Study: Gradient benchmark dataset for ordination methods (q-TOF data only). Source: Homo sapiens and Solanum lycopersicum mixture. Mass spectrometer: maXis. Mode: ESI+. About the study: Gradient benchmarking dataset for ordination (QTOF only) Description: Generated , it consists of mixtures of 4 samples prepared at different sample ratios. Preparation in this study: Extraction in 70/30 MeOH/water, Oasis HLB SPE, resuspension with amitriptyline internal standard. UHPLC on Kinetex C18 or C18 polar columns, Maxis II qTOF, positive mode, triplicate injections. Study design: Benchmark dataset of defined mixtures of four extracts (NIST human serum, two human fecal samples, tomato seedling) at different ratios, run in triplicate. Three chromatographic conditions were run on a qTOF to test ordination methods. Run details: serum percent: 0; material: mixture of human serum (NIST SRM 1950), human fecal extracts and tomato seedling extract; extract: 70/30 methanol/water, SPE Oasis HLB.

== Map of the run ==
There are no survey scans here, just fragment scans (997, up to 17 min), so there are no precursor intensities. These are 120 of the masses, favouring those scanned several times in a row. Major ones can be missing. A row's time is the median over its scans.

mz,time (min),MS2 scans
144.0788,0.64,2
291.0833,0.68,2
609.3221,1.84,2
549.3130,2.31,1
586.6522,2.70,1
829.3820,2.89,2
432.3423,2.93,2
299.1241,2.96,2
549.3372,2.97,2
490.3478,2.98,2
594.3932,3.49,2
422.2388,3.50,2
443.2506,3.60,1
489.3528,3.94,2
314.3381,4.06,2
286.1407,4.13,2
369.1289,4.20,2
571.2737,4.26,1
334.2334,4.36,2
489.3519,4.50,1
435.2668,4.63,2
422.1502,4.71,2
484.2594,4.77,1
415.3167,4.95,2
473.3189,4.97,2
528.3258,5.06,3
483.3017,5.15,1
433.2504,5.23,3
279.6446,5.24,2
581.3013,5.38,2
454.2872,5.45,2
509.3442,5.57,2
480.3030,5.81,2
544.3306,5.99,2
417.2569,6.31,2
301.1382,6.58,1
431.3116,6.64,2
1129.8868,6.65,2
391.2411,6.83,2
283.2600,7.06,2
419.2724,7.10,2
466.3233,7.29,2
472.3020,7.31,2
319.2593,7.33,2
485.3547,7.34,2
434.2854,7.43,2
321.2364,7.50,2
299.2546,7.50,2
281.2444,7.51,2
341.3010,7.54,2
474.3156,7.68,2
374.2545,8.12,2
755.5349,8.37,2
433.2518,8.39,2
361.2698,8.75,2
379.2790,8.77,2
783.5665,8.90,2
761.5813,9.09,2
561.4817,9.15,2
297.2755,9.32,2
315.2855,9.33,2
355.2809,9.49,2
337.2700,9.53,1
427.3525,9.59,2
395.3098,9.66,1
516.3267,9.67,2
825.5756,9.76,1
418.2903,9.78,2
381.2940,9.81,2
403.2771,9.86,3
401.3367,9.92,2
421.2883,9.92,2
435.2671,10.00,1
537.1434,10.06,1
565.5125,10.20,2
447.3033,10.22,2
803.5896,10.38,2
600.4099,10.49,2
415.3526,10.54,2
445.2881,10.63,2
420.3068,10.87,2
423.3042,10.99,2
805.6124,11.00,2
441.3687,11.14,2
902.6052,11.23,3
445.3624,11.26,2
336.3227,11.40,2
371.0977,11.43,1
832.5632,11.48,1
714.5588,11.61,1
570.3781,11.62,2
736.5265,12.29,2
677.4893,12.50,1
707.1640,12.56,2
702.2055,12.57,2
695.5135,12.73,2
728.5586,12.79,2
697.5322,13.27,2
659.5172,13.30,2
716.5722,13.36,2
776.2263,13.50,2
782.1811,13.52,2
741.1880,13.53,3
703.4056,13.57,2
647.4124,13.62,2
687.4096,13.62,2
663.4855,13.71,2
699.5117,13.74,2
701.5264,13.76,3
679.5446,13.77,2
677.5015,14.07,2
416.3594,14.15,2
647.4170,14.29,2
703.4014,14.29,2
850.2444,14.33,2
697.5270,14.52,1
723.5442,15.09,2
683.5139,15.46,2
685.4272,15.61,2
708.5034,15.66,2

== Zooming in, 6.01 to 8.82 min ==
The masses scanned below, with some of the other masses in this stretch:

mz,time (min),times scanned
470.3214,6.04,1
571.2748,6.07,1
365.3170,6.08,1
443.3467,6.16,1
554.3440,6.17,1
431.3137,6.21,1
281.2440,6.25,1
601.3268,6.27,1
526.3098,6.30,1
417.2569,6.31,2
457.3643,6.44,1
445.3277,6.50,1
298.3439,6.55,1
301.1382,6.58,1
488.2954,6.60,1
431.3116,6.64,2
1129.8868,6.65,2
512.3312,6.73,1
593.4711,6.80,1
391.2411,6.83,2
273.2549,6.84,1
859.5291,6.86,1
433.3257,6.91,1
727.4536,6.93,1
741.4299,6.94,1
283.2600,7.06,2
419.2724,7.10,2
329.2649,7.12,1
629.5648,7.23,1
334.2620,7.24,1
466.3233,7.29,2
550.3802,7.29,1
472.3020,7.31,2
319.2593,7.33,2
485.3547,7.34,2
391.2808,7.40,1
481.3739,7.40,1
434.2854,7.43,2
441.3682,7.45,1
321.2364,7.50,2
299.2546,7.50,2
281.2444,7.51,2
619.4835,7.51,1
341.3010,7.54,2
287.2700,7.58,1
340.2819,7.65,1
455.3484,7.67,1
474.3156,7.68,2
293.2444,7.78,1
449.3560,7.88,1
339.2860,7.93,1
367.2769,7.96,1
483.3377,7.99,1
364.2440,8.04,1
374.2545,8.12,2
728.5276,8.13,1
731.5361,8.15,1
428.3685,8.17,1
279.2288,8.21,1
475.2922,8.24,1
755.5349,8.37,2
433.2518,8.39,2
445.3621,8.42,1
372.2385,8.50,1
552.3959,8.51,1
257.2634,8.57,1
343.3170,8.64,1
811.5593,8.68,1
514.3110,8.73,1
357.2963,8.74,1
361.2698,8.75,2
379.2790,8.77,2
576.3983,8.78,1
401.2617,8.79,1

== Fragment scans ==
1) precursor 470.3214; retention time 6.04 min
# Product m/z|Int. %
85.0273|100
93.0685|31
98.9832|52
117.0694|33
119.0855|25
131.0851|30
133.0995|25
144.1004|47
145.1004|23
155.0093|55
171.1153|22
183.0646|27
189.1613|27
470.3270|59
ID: Likely the lipid CAR 22:6;O (C29H45NO5, [M+H-H2O]+).
Peak assignments: m/z 85.0273 C4H5O2+ | m/z 93.0685 C7H9+ | m/z 117.0694 C9H9+ | m/z 119.0855 C9H11+ | m/z 131.0851 C10H11+ | m/z 133.0995 C10H13+ | m/z 144.1004 C7H14NO2+ | m/z 145.1004 C11H13+ | m/z 171.1153 C13H15+ | m/z 183.0646 C9H11O4+ | m/z 470.3270 C29H44NO4+ (precursor)

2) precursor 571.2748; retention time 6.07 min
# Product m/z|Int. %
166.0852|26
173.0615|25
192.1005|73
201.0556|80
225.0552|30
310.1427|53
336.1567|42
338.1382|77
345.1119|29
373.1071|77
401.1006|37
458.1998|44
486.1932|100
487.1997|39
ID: C34H39N2O6+; most likely C34H38N2O6 as [M+H]+. No structure assigned. Likely class: Benzodioxoles. A better scan would help confirm this.
Peak assignments: m/z 166.0852 C9H12NO2+ | m/z 173.0615 C11H9O2+ | m/z 192.1005 C11H14NO2+ | m/z 201.0556 C12H9O3+ | m/z 225.0552 C14H9O3+ | m/z 310.1427 C19H20NO3+ | m/z 338.1382 C20H20NO4+ | m/z 373.1071 C23H17O5+ | m/z 401.1006 C24H17O6+ | m/z 458.1998 C28H28NO5+ | m/z 486.1932 C29H28NO6+ (C5H11N lost) | m/z 487.1997 C32H27N2O3+
Candidates for C34H38N2O6 [M+H]+, with the chance of each: O=C(C1C=CC(c2ccc3c(c2)OCO3)C(C=Cc2ccc3c(c2)OCO3)C1C(=O)N1CCCCC1)N1CCCCC1 (0.23) | O=C(C1C=CC(c2ccc3c(c2)OCO3)C(C(=O)N2CCCCC2)C1C=Cc1ccc2c(c1)OCO2)N1CCCCC1 (0.10) | Pipercyclobutanamide A(rel), O=C(C=CC1C(C=Cc2ccc3c(c2)OCO3)C(C(=O)N2CCCCC2)C1c1ccc2c(c1)OCO2)N1CCCCC1 (0.04) | O=C(C=CC1C(c2ccc3c(c2)OCO3)C=CC(C(=O)N2CCCCC2)C1c1ccc2c(c1)OCO2)N1CCCCC1 (0.04) | something else (0.59)

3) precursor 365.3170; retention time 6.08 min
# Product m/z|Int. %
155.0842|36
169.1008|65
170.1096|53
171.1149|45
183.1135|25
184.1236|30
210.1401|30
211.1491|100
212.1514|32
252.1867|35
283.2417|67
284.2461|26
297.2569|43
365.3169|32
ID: Tentative composition C27H41+.
Peak assignments: m/z 155.0842 C12H11+ | m/z 169.1008 C13H13+ | m/z 171.1149 C13H15+ | m/z 211.1491 C16H19+ | m/z 283.2417 C21H31+ (C6H10 lost) | m/z 297.2569 C22H33+ (C5H8 lost) | m/z 365.3169 C27H41+ (precursor)
Candidates, with the chance of each: Cc1cc2c(c3c1C(C(C)CCCC(C)C)CC3)CCC1CC(O)CCC21C as [M+H-H2O]+ (0.09) | Cc1c2c(cc3c1CCC1(C)C3CCC1C(C)CCCC(C)C)C=CCC2 as [M+H]+ (0.05) | something else (0.86)

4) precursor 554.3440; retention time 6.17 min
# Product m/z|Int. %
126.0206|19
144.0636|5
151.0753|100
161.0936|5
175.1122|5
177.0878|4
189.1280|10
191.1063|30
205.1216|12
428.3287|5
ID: C30H52NO6S+; most likely C30H51NO6S as [M+H]+. No structure assigned. Likely class: Prenol lipids.
Peak assignments: m/z 126.0206 C2H8NO3S+ | m/z 144.0636 C6H10NO3+ | m/z 151.0753 C9H11O2+ | m/z 175.1122 C12H15O+ | m/z 189.1280 C13H17O+ | m/z 191.1063 C12H15O2+ | m/z 205.1216 C13H17O2+
Candidates for C30H51NO6S [M+H]+, with the chance of each: Cc1c(O)cc2c(c1C)OC(C)(CCCC(C)CCCC(C)CCCC(C)C(=O)NCCS(=O)(=O)O)CC2 (in silico) (0.13) | something else (0.87)

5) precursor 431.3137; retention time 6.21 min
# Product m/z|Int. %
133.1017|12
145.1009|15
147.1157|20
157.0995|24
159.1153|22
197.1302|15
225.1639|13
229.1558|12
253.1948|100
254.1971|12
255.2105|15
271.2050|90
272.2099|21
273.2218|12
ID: C27H43O4+; most likely C27H42O4 as [M+H]+. No structure assigned. Likely class: Steroids and steroid derivatives.
Peak assignments: m/z 133.1017 C10H13+ | m/z 145.1009 C11H13+ | m/z 147.1157 C11H15+ | m/z 157.0995 C12H13+ | m/z 159.1153 C12H15+ | m/z 197.1302 C15H17+ | m/z 225.1639 C17H21+ | m/z 253.1948 C19H25+ | m/z 255.2105 C19H27+ | m/z 271.2050 C19H27O+ | m/z 273.2218 C19H29O+

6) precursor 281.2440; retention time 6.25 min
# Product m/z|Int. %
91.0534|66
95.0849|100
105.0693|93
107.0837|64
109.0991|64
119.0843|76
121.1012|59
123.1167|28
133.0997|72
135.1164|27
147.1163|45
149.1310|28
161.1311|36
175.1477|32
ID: C18H33O2+; most likely C18H32O2 as [M+H]+. No structure assigned.
Peak assignments: m/z 91.0534 C7H7+ | m/z 95.0849 C7H11+ | m/z 105.0693 C8H9+ | m/z 107.0837 C8H11+ | m/z 119.0843 C9H11+ | m/z 121.1012 C9H13+ | m/z 123.1167 C9H15+ | m/z 133.0997 C10H13+ | m/z 135.1164 C10H15+ | m/z 147.1163 C11H15+ | m/z 149.1310 C11H17+

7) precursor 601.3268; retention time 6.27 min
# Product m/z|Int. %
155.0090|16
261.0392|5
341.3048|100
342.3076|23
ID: A weak lead: LPI 18:0, C27H53O12P, [M+H]+.
Peak assignments: m/z 155.0090 C3H8O5P+ | m/z 341.3048 C21H41O3+

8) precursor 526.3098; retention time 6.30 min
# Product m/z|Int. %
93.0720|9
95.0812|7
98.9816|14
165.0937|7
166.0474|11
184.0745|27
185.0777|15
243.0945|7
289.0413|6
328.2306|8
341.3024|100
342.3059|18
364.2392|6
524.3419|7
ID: A weak lead: LPS 18:0, C24H48NO9P, [M+H]+.
Peak assignments: m/z 341.3024 C21H41O3+

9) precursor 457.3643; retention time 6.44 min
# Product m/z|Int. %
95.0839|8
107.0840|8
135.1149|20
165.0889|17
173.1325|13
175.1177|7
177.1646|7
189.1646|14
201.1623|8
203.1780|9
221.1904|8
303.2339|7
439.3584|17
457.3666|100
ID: The ion is C30H49O3+.
Peak assignments: m/z 95.0839 C7H11+ | m/z 107.0840 C8H11+ | m/z 135.1149 C10H15+ | m/z 173.1325 C13H17+ | m/z 177.1646 C13H21+ | m/z 189.1646 C14H21+ | m/z 201.1623 C15H21+ | m/z 203.1780 C15H23+ | m/z 221.1904 C15H25O+ | m/z 303.2339 C20H31O2+ | m/z 439.3584 C30H47O2+ (H2O lost) | m/z 457.3666 C30H49O3+ (precursor)

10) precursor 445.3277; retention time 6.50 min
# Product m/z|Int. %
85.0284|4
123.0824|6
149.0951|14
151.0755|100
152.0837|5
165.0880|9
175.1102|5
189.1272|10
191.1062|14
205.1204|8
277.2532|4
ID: C28H45O4+; most likely C28H44O4 as [M+H]+. No structure assigned.
Peak assignments: m/z 85.0284 C4H5O2+ | m/z 149.0951 C10H13O+ | m/z 151.0755 C9H11O2+ | m/z 175.1102 C12H15O+ | m/z 189.1272 C13H17O+ | m/z 191.1062 C12H15O2+ | m/z 205.1204 C13H17O2+ | m/z 277.2532 C19H33O+

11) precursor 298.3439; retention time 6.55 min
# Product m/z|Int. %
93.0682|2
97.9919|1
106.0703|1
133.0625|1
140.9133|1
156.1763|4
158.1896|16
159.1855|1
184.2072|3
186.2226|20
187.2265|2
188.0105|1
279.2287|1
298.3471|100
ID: The ion is C20H44N+. Likely class: Organonitrogen compounds.
Peak assignments: m/z 156.1763 C10H22N+ | m/z 158.1896 C10H24N+ | m/z 184.2072 C12H26N+ | m/z 186.2226 C12H28N+ | m/z 298.3471 C20H44N+ (precursor)

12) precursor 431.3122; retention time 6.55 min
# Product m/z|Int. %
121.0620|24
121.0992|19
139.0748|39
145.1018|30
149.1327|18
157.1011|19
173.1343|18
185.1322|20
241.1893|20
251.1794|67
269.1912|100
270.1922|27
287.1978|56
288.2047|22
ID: [M+H]+ of C27H42O4; probably Ruscogenin, CC1CCC2(OC1)OC1CC3C4CC=C5CC(O)CC(O)C5(C)C4CCC3(C)C1C2C or a near isomer.
Peak assignments: m/z 121.0992 C9H13+ | m/z 139.0748 C8H11O2+ | m/z 145.1018 C11H13+ | m/z 149.1327 C11H17+ | m/z 157.1011 C12H13+ | m/z 173.1343 C13H17+ | m/z 185.1322 C14H17+ | m/z 269.1912 C19H25O+ | m/z 287.1978 C19H27O2+
Candidates for C27H42O4 [M+H]+, with the chance of each: Ruscogenin, CC1CCC2(OC1)OC1CC3C4CC=C5CC(O)CC(O)C5(C)C4CCC3(C)C1C2C (0.49) | Yuccagenin, CC1CCC2(OC1)OC1CC3C4CC=C5CC(O)C(O)CC5(C)C4CCC3(C)C1C2C (0.25) | CC1CCC2(OC1)OC1CC3C4CC=C5CC(OO)CCC5(C)C4CCC3(C)C1C2C (0.03) | something else (0.23)

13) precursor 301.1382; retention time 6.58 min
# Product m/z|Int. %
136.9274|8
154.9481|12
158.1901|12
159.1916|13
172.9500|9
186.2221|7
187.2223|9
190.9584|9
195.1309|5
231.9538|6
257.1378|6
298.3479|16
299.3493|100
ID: Tentative composition C16H22NaO4+. This ion alone may not settle the call. Some main peaks are unassigned, so the spectrum may be mixed.

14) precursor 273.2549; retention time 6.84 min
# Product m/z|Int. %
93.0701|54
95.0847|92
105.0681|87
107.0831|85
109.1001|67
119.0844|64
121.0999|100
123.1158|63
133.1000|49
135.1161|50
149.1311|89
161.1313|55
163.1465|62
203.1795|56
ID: The ion is C20H33+.
Peak assignments: m/z 93.0701 C7H9+ | m/z 95.0847 C7H11+ | m/z 105.0681 C8H9+ | m/z 109.1001 C8H13+ | m/z 119.0844 C9H11+ | m/z 121.0999 C9H13+ | m/z 123.1158 C9H15+ | m/z 133.1000 C10H13+ | m/z 135.1161 C10H15+ | m/z 149.1311 C11H17+ | m/z 161.1313 C12H17+ | m/z 163.1465 C12H19+ | m/z 203.1795 C15H23+ (C5H10 lost)

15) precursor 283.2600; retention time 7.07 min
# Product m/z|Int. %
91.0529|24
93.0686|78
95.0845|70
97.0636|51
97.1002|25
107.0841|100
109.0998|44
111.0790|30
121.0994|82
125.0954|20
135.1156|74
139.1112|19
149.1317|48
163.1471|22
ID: C18H35O2+; most likely C18H34O2 as [M+H]+. No structure assigned.
Peak assignments: m/z 91.0529 C7H7+ | m/z 93.0686 C7H9+ | m/z 95.0845 C7H11+ | m/z 97.0636 C6H9O+ | m/z 97.1002 C7H13+ | m/z 107.0841 C8H11+ | m/z 109.0998 C8H13+ | m/z 111.0790 C7H11O+ | m/z 121.0994 C9H13+ | m/z 125.0954 C8H13O+ | m/z 135.1156 C10H15+ | m/z 139.1112 C9H15O+ | m/z 149.1317 C11H17+

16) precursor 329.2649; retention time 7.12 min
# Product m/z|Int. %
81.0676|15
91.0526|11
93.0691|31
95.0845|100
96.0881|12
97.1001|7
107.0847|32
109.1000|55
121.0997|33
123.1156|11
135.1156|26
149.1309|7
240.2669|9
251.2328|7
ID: [M+H]+ of C19H36O4; probably 1,2-dihydroxyheptadec-16-en-4-yl acetate, C=CCCCCCCCCCCCC(CC(O)CO)OC(C)=O or a near isomer.
Peak assignments: m/z 91.0526 C7H7+ | m/z 93.0691 C7H9+ | m/z 95.0845 C7H11+ | m/z 97.1001 C7H13+ | m/z 107.0847 C8H11+ | m/z 109.1000 C8H13+ | m/z 121.0997 C9H13+ | m/z 123.1156 C9H15+ | m/z 135.1156 C10H15+ | m/z 149.1309 C11H17+

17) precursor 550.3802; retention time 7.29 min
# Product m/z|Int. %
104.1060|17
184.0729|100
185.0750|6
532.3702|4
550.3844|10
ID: Lipid LPC 20:1 (C28H56NO7P, [M+H]+); chains and positions are not fixed.
Peak assignments: m/z 104.1060 C5H14NO+ | m/z 184.0729 C5H15NO4P+ | m/z 532.3702 C28H55NO6P+ (H2O lost) | m/z 550.3844 C28H57NO7P+ (precursor)

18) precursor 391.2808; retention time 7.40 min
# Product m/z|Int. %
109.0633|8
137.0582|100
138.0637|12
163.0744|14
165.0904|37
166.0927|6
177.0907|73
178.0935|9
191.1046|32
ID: C24H39O4+; most likely C24H38O4 as [M+H]+. No structure assigned.
Peak assignments: m/z 109.0633 C7H9O+ | m/z 137.0582 C8H9O2+ | m/z 163.0744 C10H11O2+ | m/z 165.0904 C10H13O2+ | m/z 177.0907 C11H13O2+ | m/z 191.1046 C12H15O2+
Candidates for C24H38O4 [M+H]+, with the chance of each: Cc1cc(O)cc2c1OC(C)(CCCC(C)CCCC(C)CCC(=O)O)CC2 (in silico) (0.10) | something else (0.90)

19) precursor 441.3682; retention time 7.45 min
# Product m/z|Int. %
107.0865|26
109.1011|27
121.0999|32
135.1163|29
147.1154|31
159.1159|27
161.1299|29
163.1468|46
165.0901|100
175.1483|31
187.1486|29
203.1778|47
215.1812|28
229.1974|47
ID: The ion is C30H49O2+.
Peak assignments: m/z 107.0865 C8H11+ | m/z 109.1011 C8H13+ | m/z 121.0999 C9H13+ | m/z 135.1163 C10H15+ | m/z 147.1154 C11H15+ | m/z 159.1159 C12H15+ | m/z 163.1468 C12H19+ | m/z 165.0901 C10H13O2+ | m/z 175.1483 C13H19+ | m/z 187.1486 C14H19+ | m/z 203.1778 C15H23+ | m/z 215.1812 C16H23+ | m/z 229.1974 C17H25+

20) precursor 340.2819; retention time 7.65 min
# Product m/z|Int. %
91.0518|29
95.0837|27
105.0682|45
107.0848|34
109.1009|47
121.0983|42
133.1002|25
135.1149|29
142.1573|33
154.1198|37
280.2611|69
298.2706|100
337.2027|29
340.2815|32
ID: Tentative composition C20H38NO3+.
Peak assignments: m/z 95.0837 C7H11+ | m/z 105.0682 C8H9+ | m/z 107.0848 C8H11+ | m/z 109.1009 C8H13+ | m/z 133.1002 C10H13+ | m/z 135.1149 C10H15+ | m/z 142.1573 C9H20N+ | m/z 280.2611 C18H34NO+ (C2H4O2 lost) | m/z 298.2706 C18H36NO2+ (C2H2O lost) | m/z 340.2815 C20H38NO3+ (precursor)

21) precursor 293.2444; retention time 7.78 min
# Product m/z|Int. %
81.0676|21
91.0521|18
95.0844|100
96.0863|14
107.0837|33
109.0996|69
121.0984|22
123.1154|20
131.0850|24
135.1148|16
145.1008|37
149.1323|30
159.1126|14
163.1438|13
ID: The ion is C19H33O2+.
Peak assignments: m/z 95.0844 C7H11+ | m/z 107.0837 C8H11+ | m/z 109.0996 C8H13+ | m/z 123.1154 C9H15+ | m/z 131.0850 C10H11+ | m/z 145.1008 C11H13+ | m/z 149.1323 C11H17+

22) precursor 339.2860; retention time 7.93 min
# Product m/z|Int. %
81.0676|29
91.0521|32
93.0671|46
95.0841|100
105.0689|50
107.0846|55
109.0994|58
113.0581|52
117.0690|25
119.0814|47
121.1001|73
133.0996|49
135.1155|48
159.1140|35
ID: Tentative composition C21H39O3+.
Peak assignments: m/z 95.0841 C7H11+ | m/z 105.0689 C8H9+ | m/z 107.0846 C8H11+ | m/z 109.0994 C8H13+ | m/z 113.0581 C6H9O2+ | m/z 117.0690 C9H9+ | m/z 121.1001 C9H13+ | m/z 133.0996 C10H13+ | m/z 135.1155 C10H15+

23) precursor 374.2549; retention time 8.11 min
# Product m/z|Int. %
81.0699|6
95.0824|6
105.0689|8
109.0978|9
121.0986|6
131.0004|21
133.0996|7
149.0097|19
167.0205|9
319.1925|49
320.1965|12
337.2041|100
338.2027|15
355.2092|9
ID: Tentative composition C19H36NO6+. This spectrum alone may not be enough to confirm it. Some main peaks are unassigned, so the spectrum may be mixed.

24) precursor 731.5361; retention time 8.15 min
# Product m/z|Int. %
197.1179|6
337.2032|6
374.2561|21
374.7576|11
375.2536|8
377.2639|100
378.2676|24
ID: Tentative composition C42H76NaO8+. A better scan would help confirm this.
Peak assignments: m/z 197.1179 C11H17O3+ | m/z 337.2032 C19H29O5+

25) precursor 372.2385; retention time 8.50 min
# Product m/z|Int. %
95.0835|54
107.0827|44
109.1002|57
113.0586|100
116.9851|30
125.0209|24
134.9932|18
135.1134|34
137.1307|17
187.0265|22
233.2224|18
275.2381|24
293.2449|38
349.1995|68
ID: Tentative composition C19H34NO6+. Some main peaks are unassigned, so the spectrum may be mixed.

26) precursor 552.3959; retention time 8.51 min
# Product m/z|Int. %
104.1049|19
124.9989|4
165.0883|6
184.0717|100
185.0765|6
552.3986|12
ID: C28H59NO7P+; most likely C28H58NO7P as [M+H]+. No structure assigned.
Peak assignments: m/z 124.9989 C2H6O4P+ | m/z 184.0717 C5H15NO4P+ | m/z 552.3986 C28H59NO7P+ (precursor)

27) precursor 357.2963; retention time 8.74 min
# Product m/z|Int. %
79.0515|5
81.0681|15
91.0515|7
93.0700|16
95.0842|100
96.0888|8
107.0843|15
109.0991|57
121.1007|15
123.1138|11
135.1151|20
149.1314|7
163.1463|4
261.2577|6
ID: C21H41O4+; most likely C21H40O4 as [M+H]+. No structure assigned.
Peak assignments: m/z 81.0681 C6H9+ | m/z 93.0700 C7H9+ | m/z 95.0842 C7H11+ | m/z 107.0843 C8H11+ | m/z 121.1007 C9H13+ | m/z 135.1151 C10H15+ | m/z 149.1314 C11H17+ | m/z 163.1463 C12H19+ | m/z 261.2577 C19H33+

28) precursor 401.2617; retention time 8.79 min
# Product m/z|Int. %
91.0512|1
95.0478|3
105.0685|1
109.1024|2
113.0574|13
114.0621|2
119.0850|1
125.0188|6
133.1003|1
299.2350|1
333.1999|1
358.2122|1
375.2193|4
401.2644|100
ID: Elutes with scan 27, and together they fit one molecule, C21H40O4, as [M+H]+ there and [M+2Na-H]+ here. From this scan alone: C23H38NaO4+; most likely C23H38O4 as [M+Na]+. No structure assigned.
Peak assignments: m/z 109.1024 C8H13+ | m/z 113.0574 C4H10NaO2+ | m/z 119.0850 C9H11+ | m/z 333.1999 C18H30NaO4+ (C5H8 lost) | m/z 401.2644 C23H38NaO4+ (precursor)

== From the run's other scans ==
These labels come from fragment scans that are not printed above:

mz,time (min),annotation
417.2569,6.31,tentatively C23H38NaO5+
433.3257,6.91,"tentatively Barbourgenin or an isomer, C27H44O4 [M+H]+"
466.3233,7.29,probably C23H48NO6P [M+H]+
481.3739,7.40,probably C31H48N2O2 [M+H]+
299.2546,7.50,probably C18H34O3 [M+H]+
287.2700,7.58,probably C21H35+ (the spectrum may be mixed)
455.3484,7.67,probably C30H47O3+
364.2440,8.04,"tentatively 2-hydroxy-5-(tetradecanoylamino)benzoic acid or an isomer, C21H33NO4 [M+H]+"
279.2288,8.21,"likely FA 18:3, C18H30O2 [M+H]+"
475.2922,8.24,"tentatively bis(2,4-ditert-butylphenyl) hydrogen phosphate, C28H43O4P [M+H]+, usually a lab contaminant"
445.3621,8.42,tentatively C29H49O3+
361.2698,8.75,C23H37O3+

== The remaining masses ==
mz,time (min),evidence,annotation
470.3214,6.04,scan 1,"likely CAR 22:6;O, C29H45NO5 [M+H-H2O]+"
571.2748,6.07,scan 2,probably C34H38N2O6 [M+H]+
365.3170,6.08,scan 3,tentatively C27H41+
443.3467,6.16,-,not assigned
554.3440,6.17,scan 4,probably C30H51NO6S [M+H]+
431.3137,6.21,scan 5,probably C27H42O4 [M+H]+
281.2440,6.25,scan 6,probably C18H32O2 [M+H]+
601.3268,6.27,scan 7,"tentatively LPI 18:0, C27H53O12P [M+H]+"
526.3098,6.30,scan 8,"tentatively LPS 18:0, C24H48NO9P [M+H]+"
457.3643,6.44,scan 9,C30H49O3+
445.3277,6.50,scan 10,probably C28H44O4 [M+H]+
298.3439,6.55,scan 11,C20H44N+
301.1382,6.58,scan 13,tentatively C16H22NaO4+ (the spectrum may be mixed)
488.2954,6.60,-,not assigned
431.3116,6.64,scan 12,"likely Ruscogenin or an isomer, C27H42O4 [M+H]+"
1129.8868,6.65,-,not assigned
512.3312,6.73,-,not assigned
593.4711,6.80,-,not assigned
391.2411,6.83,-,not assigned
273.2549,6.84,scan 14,C20H33+
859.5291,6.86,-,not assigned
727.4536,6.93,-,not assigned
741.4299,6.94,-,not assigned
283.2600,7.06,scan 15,probably C18H34O2 [M+H]+
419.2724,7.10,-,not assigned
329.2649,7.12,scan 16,"likely 1,2-dihydroxyheptadec-16-en-4-yl acetate or an isomer, C19H36O4 [M+H]+"
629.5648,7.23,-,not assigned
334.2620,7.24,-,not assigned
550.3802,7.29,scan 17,"LPC 20:1, C28H56NO7P [M+H]+"
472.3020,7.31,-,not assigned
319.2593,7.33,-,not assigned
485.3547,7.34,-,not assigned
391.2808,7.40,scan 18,probably C24H38O4 [M+H]+
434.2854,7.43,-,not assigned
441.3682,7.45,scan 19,C30H49O2+
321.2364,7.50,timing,probably [M+Na]+ of the molecule that gives 299.2546 (C18H34O3)
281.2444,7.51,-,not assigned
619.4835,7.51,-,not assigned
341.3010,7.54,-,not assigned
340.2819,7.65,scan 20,tentatively C20H38NO3+
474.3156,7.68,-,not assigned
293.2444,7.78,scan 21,C19H33O2+
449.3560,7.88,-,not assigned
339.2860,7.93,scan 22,tentatively C21H39O3+
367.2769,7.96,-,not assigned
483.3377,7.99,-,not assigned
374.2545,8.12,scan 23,tentatively C19H36NO6+ (the spectrum may be mixed)
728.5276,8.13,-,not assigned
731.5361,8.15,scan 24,tentatively C42H76NaO8+
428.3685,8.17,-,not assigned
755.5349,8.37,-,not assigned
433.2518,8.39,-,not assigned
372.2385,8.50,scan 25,tentatively C19H34NO6+ (the spectrum may be mixed)
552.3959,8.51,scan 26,probably C28H58NO7P [M+H]+
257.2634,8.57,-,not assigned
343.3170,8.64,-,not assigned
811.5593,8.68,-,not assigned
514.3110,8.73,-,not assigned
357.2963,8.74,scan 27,probably C21H40O4 [M+H]+
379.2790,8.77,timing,probably [M+Na]+ of the molecule that gives 357.2963 (C21H40O4)
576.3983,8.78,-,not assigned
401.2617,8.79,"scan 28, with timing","probably C23H38O4 [M+Na]+, though it may just be [M+2Na-H]+ of the molecule that gives 357.2963 (C21H40O4)"

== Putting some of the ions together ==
- At 7.50 min, 2 masses probably come from one molecule, C18H34O3: 299.2546 [M+H]+ and 321.2364 [M+Na]+.
- At 8.74 min, 2 masses probably come from one molecule, C21H40O4: 357.2963 [M+H]+ and 379.2790 [M+Na]+.